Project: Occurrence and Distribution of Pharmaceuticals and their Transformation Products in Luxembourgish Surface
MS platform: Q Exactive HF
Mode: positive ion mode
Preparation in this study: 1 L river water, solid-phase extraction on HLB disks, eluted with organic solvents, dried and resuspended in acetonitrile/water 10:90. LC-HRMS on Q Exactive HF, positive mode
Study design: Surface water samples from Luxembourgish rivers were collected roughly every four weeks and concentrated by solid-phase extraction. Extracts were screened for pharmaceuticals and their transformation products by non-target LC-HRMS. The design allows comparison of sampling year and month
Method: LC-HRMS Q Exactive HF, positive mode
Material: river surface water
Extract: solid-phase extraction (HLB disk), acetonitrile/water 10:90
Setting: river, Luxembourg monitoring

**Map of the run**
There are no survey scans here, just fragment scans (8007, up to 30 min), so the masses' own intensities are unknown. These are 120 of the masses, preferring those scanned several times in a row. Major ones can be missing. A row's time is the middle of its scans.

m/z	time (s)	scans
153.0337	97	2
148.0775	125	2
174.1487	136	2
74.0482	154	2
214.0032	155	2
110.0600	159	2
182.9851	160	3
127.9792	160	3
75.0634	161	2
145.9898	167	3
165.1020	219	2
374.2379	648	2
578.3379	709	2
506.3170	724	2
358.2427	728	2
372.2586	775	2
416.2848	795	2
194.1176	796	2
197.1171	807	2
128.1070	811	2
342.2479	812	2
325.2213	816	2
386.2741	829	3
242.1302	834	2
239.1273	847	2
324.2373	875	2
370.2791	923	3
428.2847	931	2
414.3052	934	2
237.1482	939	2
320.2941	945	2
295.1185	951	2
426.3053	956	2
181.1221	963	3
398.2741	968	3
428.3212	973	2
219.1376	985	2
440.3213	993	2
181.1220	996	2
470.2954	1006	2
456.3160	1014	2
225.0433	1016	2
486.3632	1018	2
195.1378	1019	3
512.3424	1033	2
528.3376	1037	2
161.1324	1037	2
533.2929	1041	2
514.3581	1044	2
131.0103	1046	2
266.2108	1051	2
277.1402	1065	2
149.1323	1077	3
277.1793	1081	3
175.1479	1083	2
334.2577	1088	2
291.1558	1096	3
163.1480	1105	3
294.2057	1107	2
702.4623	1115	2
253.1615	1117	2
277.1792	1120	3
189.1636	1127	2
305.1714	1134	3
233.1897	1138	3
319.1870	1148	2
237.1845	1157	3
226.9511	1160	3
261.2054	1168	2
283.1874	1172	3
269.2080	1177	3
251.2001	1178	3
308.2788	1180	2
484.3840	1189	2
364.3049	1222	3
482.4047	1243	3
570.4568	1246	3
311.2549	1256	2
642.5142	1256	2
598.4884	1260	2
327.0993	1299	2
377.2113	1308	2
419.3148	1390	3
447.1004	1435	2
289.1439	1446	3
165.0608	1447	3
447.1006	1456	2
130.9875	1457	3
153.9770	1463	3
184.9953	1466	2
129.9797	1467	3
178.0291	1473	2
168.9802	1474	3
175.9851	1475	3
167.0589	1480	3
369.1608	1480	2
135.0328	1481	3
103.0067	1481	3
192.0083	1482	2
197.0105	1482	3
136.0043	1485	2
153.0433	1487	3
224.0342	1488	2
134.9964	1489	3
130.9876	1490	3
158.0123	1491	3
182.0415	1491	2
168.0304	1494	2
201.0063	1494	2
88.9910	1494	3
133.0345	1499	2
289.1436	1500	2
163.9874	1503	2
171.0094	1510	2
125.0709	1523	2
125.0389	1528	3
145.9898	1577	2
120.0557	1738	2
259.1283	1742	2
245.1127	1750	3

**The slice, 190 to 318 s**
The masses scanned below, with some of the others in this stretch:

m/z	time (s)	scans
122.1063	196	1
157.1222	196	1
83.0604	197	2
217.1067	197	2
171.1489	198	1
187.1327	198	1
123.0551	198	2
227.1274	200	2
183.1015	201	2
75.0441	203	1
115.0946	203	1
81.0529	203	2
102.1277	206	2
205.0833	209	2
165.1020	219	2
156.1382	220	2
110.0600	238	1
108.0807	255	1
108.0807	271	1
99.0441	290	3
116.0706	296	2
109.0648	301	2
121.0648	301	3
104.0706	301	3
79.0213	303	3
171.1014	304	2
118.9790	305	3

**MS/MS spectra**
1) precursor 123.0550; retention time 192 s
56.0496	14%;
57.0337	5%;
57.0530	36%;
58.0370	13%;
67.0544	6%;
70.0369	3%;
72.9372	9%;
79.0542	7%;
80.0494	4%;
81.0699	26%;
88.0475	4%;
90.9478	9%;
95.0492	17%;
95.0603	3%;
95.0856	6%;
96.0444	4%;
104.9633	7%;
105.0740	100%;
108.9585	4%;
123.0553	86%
Composition C6H7N2O+; not identified further. A better scan would help confirm this.

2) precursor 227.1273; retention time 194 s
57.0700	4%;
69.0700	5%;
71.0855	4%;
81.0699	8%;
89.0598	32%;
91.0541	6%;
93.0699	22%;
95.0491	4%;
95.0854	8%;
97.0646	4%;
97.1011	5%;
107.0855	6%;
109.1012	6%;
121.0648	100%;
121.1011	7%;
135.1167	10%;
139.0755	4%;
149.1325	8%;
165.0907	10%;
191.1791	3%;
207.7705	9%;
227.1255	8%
Ion C12H19O4+, likely [M+H]+ of C12H18O4; structure open. Confidence 0.80.
Fragment ions: 57.0700 = C4H9+ loss of C8H10O4; 69.0700 = C5H9+ loss of C7H10O4; 71.0855 = C5H11+ loss of C7H8O4; 81.0699 = C6H9+ loss of C6H10O4; 89.0598 = C4H9O2+ loss of C8H10O2; 91.0541 = C7H7+ loss of C5H12O4; 93.0699 = C7H9+ loss of C5H10O4; 95.0491 = C6H7O+ loss of C6H12O3; 95.0854 = C7H11+ loss of C5H8O4; 97.0646 = C6H9O+ loss of C6H10O3; 97.1011 = C7H13+ loss of C5H6O4; 107.0855 = C8H11+ loss of C4H8O4; 109.1012 = C8H13+ loss of C4H6O4; 121.0648 = C8H9O+ loss of C4H10O3; 121.1011 = C9H13+ loss of C3H6O4; 135.1167 = C10H15+ loss of C2H4O4; 149.1325 = C11H17+ loss of CH2O4; 165.0907 = C10H13O2+ loss of C2H6O2; 227.1255 = precursor
Chance of each structure for C12H18O4 [M+H]+: 42% 2-[2-(2-phenoxyethoxy)ethoxy]ethanol, OCCOCCOCCOc1ccccc1; 58% something else

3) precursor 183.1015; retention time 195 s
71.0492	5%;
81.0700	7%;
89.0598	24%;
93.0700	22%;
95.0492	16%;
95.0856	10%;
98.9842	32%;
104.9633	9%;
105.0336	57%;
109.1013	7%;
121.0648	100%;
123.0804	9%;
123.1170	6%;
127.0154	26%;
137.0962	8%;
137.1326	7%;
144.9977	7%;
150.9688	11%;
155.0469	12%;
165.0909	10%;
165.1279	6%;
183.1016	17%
Ion C10H15O3+, likely [M+H]+ of C10H14O3; structure open. Confidence 0.84.
Fragment ions: 71.0492 = C4H7O+ loss of C6H8O2; 81.0700 = C6H9+ loss of C4H6O3; 89.0598 = C4H9O2+ loss of C6H6O; 93.0700 = C7H9+ loss of C3H6O3; 95.0492 = C6H7O+ loss of C4H8O2; 95.0856 = C7H11+ loss of C3H4O3; 105.0336 = C7H5O+; 109.1013 = C8H13+ loss of C2H2O3; 121.0648 = C8H9O+ loss of C2H6O2; 123.0804 = C8H11O+ loss of C2H4O2; 137.0962 = C9H13O+ loss of CH2O2; 165.0909 = C10H13O2+ loss of H2O; 183.1016 = precursor
Chance of each structure for C10H14O3 [M+H]+: 23% 2-(2-phenoxyethoxy)ethanol, OCCOCCOc1ccccc1; 77% something else

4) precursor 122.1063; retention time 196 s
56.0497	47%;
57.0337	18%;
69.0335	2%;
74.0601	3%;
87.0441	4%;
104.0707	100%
No formula scored well. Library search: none.

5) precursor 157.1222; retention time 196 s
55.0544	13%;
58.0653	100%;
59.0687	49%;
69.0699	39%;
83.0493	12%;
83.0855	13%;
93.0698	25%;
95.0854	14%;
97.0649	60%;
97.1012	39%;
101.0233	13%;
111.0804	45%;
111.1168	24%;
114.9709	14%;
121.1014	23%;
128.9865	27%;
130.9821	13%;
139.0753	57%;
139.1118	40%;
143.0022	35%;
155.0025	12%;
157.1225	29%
Ion C9H17O2+, likely [M+H]+ of C9H16O2; structure open. Confidence 0.96.
Fragment ions: 55.0544 = C4H7+ loss of C5H10O2; 69.0699 = C5H9+ loss of C4H8O2; 83.0493 = C5H7O+ loss of C4H10O; 83.0855 = C6H11+ loss of C3H6O2; 93.0698 = C7H9+; 95.0854 = C7H11+ loss of C2H6O2; 97.0649 = C6H9O+ loss of C3H8O; 97.1012 = C7H13+ loss of C2H4O2; 111.0804 = C7H11O+ loss of C2H6O; 111.1168 = C8H15+ loss of CH2O2; 121.1014 = C9H13+ loss of 2 H2O; 139.1118 = C9H15O+ loss of H2O; 157.1225 = precursor

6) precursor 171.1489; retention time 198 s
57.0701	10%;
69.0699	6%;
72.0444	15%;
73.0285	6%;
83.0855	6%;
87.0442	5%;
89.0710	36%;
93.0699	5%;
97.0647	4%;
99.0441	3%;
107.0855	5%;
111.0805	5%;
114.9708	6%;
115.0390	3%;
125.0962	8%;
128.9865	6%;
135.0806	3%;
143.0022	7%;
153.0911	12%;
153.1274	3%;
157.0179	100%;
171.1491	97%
Best ion formula, uncertain: C9H19N2O+.

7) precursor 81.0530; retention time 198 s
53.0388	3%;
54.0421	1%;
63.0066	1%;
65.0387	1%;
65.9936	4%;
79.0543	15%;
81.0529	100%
Best ion formula, uncertain: C5H6N+. The selected precursor is its M+1 isotope peak.

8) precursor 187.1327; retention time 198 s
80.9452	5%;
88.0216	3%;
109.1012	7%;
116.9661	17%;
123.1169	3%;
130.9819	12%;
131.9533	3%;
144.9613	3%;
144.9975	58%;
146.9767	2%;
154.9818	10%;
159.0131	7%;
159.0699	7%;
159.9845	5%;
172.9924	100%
Best ion formula, uncertain: C10H19O3+. This ion alone may not settle the call. Much of the strong signal is not assigned to this ion.

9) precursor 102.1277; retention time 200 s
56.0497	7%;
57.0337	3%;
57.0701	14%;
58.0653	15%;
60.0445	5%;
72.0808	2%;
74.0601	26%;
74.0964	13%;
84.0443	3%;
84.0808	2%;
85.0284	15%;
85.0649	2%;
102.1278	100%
Composition C6H16N+; not identified further.

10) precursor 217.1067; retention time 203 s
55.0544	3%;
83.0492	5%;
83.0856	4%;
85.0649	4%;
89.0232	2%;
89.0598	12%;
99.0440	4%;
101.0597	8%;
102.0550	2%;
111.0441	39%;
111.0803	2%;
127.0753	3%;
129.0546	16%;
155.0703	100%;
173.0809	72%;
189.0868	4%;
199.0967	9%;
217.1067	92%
[M+H]+ of C10H16O5; a weak lead is Lactone G (AA-DEG), O=C1CCCCC(=O)OCCOCCO1 or something close to it. Confidence 0.62.
Fragment ions: 83.0492 = C5H7O+ loss of C5H10O4; 85.0649 = C5H9O+ loss of C5H8O4; 89.0598 = C4H9O2+ loss of C6H8O3; 101.0597 = C5H9O2+ loss of C5H8O3; 111.0441 = C6H7O2+ loss of C4H10O3; 129.0546 = C6H9O3+ loss of C4H8O2; 155.0703 = C8H11O3+ loss of C2H6O2; 173.0809 = C8H13O4+ loss of C2H4O; 199.0967 = C10H15O4+ loss of H2O; 217.1067 = precursor
Chance of each structure for C10H16O5 [M+H]+: 47% Lactone G (AA-DEG), O=C1CCCCC(=O)OCCOCCO1; 53% something else

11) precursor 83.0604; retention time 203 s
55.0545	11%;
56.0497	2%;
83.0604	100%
Ion C4H7N2+, likely [M+H]+ of C4H6N2; structure open.

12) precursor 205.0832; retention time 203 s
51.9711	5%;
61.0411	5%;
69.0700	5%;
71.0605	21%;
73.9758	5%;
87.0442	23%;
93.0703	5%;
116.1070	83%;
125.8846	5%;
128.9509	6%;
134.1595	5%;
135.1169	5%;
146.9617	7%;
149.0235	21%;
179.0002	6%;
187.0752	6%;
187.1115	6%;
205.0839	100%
Composition C10H14NaO3+; not identified further. This ion alone may not settle the call.

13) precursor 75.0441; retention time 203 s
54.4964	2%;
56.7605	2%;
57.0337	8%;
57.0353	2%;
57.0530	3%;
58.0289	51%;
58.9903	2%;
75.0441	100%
Ion C3H7O2+, likely [M+H]+ of C3H6O2; structure open.

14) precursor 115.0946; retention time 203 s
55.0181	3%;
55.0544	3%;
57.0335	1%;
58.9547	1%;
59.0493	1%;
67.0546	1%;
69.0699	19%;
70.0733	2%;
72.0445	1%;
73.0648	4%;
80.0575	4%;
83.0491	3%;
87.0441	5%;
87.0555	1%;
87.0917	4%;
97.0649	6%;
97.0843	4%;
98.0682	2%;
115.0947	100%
Losses from the precursor: H2O to 97.0843, H2O + NH3 to 80.0575. No formula scored well. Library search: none.

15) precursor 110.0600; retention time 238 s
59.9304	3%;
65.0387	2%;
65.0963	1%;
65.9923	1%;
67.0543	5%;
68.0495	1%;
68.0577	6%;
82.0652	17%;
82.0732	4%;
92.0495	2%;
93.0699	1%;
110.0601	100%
Ion C6H8NO+, likely [M+H]+ of C6H7NO; structure open. Confidence 0.84.
Fragment ions: 65.0387 = C5H5+ loss of CH3NO; 67.0543 = C5H7+ loss of HNCO; 68.0495 = C4H6N+ loss of C2H2O; 82.0652 = C5H8N+ loss of CO; 92.0495 = C6H6N+ loss of H2O; 110.0601 = precursor

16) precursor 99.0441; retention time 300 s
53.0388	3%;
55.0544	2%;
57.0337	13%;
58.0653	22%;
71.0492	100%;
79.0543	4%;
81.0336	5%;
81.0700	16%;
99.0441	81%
Composition C5H7O2+; not identified further. Confidence 1.00.
Fragment ions: 57.0337 = C3H5O+ loss of C2H2O; 71.0492 = C4H7O+ loss of CO; 81.0336 = C5H5O+ loss of H2O; 99.0441 = precursor

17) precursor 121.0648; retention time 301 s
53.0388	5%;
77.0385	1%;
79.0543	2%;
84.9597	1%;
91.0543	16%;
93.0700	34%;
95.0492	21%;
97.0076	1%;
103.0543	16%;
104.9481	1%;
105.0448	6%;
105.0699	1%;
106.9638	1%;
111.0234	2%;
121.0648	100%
Composition C8H9O+; not identified further. Confidence 1.00.
Fragment ions: 53.0388 = C4H5+ loss of C4H4O; 77.0385 = C6H5+ loss of C2H4O; 79.0543 = C6H7+ loss of C2H2O; 91.0543 = C7H7+ loss of CH2O; 93.0700 = C7H9+ loss of CO; 95.0492 = C6H7O+ loss of C2H2; 103.0543 = C8H7+ loss of H2O; 121.0648 = precursor

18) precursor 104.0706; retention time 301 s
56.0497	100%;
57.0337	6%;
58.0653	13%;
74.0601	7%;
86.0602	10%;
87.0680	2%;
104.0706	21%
Composition C4H10NO2+; not identified further. Confidence 1.00.
Fragment ions: 56.0497 = C3H6N+ loss of CH4O2; 57.0337 = C3H5O+ loss of CH5NO; 58.0653 = C3H8N+ loss of CH2O2; 74.0601 = C3H8NO+ loss of CH2O; 86.0602 = C4H8NO+ loss of H2O; 104.0706 = precursor

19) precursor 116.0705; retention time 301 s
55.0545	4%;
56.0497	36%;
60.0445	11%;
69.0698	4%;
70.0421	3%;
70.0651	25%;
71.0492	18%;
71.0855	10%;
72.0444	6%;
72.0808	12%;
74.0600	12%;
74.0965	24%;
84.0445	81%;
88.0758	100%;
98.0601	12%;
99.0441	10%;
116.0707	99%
Ion C5H10NO2+, likely [M+H]+ of C5H9NO2; structure open. Confidence 0.91.
Fragment ions: 56.0497 = C3H6N+ loss of C2H4O2; 60.0445 = C2H6NO+ loss of C3H4O; 70.0651 = C4H8N+ loss of CH2O2; 71.0492 = C4H7O+ loss of CH3NO; 72.0444 = C3H6NO+ loss of C2H4O; 72.0808 = C4H10N+ loss of CO2; 74.0600 = C3H8NO+ loss of C2H2O; 84.0445 = C4H6NO+ loss of CH4O; 88.0758 = C4H10NO+ loss of CO; 98.0601 = C5H8NO+ loss of H2O; 99.0441 = C5H7O2+ loss of NH3; 116.0707 = precursor

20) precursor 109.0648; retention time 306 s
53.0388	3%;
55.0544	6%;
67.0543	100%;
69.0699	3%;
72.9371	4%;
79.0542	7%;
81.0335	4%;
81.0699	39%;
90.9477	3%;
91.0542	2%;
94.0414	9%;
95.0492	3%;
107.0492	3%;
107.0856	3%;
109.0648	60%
Composition C7H9O+; not identified further. Confidence 1.00.
Fragment ions: 55.0544 = C4H7+ loss of C3H2O; 67.0543 = C5H7+ loss of C2H2O; 79.0542 = C6H7+ loss of CH2O; 81.0699 = C6H9+ loss of CO; 109.0648 = precursor

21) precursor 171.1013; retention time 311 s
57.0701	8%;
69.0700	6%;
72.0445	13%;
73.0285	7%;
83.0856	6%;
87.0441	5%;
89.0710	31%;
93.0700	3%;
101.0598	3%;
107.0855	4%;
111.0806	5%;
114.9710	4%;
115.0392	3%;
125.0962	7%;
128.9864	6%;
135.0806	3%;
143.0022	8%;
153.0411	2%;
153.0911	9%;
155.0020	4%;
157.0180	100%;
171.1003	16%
Low-mass fragments fit 83.0856 C6H11+, 73.0285 C3H5O2+, 69.0700 C5H9+, 57.0701 C4H9+. No formula scored well. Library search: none.

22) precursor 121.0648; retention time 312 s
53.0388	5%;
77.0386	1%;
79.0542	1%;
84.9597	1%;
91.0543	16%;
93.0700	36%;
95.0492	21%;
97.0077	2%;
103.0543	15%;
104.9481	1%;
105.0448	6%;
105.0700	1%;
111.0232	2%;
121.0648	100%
Composition C8H9O+; not identified further. Confidence 1.00.
Fragment ions: 53.0388 = C4H5+ loss of C4H4O; 91.0543 = C7H7+ loss of CH2O; 93.0700 = C7H9+ loss of CO; 95.0492 = C6H7O+ loss of C2H2; 103.0543 = C8H7+ loss of H2O; 121.0648 = precursor

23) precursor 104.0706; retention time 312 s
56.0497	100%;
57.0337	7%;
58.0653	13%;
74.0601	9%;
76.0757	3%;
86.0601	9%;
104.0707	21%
Composition C4H10NO2+; not identified further. Confidence 1.00.
Fragment ions: 56.0497 = C3H6N+ loss of CH4O2; 57.0337 = C3H5O+ loss of CH5NO; 58.0653 = C3H8N+ loss of CH2O2; 74.0601 = C3H8NO+ loss of CH2O; 86.0601 = C4H8NO+ loss of H2O; 104.0707 = precursor

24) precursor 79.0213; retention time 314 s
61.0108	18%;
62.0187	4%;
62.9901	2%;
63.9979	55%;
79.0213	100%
Dimethyl sulfoxide, C[S+](C)[O-]; C2H6OS, [M+H]+. No standard was run. Confidence 0.90.
Fragment ions: 61.0108 = C2H5S+ loss of H2O; 79.0213 = precursor
Chance of each structure for C2H6OS [M+H]+: 90% Dimethyl sulfoxide, C[S+](C)[O-]; 10% something else

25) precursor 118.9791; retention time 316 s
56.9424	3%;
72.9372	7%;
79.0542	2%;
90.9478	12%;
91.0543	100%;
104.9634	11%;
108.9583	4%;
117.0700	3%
Losses from the precursor: C2H4 to 90.9478. No formula scored well. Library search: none.

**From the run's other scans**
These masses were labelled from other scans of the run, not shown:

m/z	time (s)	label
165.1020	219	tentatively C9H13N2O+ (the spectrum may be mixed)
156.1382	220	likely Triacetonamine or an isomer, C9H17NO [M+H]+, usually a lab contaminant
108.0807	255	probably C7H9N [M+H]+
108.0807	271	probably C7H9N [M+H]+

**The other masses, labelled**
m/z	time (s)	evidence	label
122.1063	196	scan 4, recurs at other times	no label (perhaps background, or a peak's tail)
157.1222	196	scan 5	probably C9H16O2 [M+H]+
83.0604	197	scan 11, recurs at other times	probably C4H6N2 [M+H]+ (perhaps background, or a peak's tail)
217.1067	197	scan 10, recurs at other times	tentatively Lactone G (AA-DEG) or an isomer, C10H16O5 [M+H]+, usually a lab contaminant (perhaps background, or a peak's tail)
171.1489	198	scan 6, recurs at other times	tentatively C9H19N2O+ (perhaps background, or a peak's tail)
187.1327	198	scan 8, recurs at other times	tentatively C10H19O3+ (the spectrum may be mixed) (perhaps background, or a peak's tail)
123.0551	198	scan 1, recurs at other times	probably C6H7N2O+ (perhaps background, or a peak's tail)
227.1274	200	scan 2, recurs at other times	probably C12H18O4 [M+H]+ (perhaps background, or a peak's tail)
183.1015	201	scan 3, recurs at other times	probably C10H14O3 [M+H]+ (perhaps background, or a peak's tail)
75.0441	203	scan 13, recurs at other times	probably C3H6O2 [M+H]+ (perhaps background, or a peak's tail)
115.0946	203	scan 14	no label
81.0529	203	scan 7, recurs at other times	perhaps an isotope peak of C5H6N+ (perhaps background, or a peak's tail)
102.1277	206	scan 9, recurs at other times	probably C6H16N+ (perhaps background, or a peak's tail)
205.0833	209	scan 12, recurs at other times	probably C10H14NaO3+ (perhaps background, or a peak's tail)
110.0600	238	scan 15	probably C6H7NO [M+H]+
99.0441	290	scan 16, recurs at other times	C5H7O2+ (perhaps background, or a peak's tail)
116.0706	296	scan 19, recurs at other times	probably C5H9NO2 [M+H]+ (perhaps background, or a peak's tail)
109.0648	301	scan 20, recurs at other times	C7H9O+ (perhaps background, or a peak's tail)
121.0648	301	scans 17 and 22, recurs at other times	C8H9O+ (perhaps background, or a peak's tail)
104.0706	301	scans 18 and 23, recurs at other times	C4H10NO2+ (perhaps background, or a peak's tail)
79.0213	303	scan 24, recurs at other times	Dimethyl sulfoxide, C2H6OS [M+H]+, usually a lab contaminant (perhaps background, or a peak's tail)
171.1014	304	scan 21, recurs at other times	no label (perhaps background, or a peak's tail)
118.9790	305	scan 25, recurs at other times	no label (perhaps background, or a peak's tail)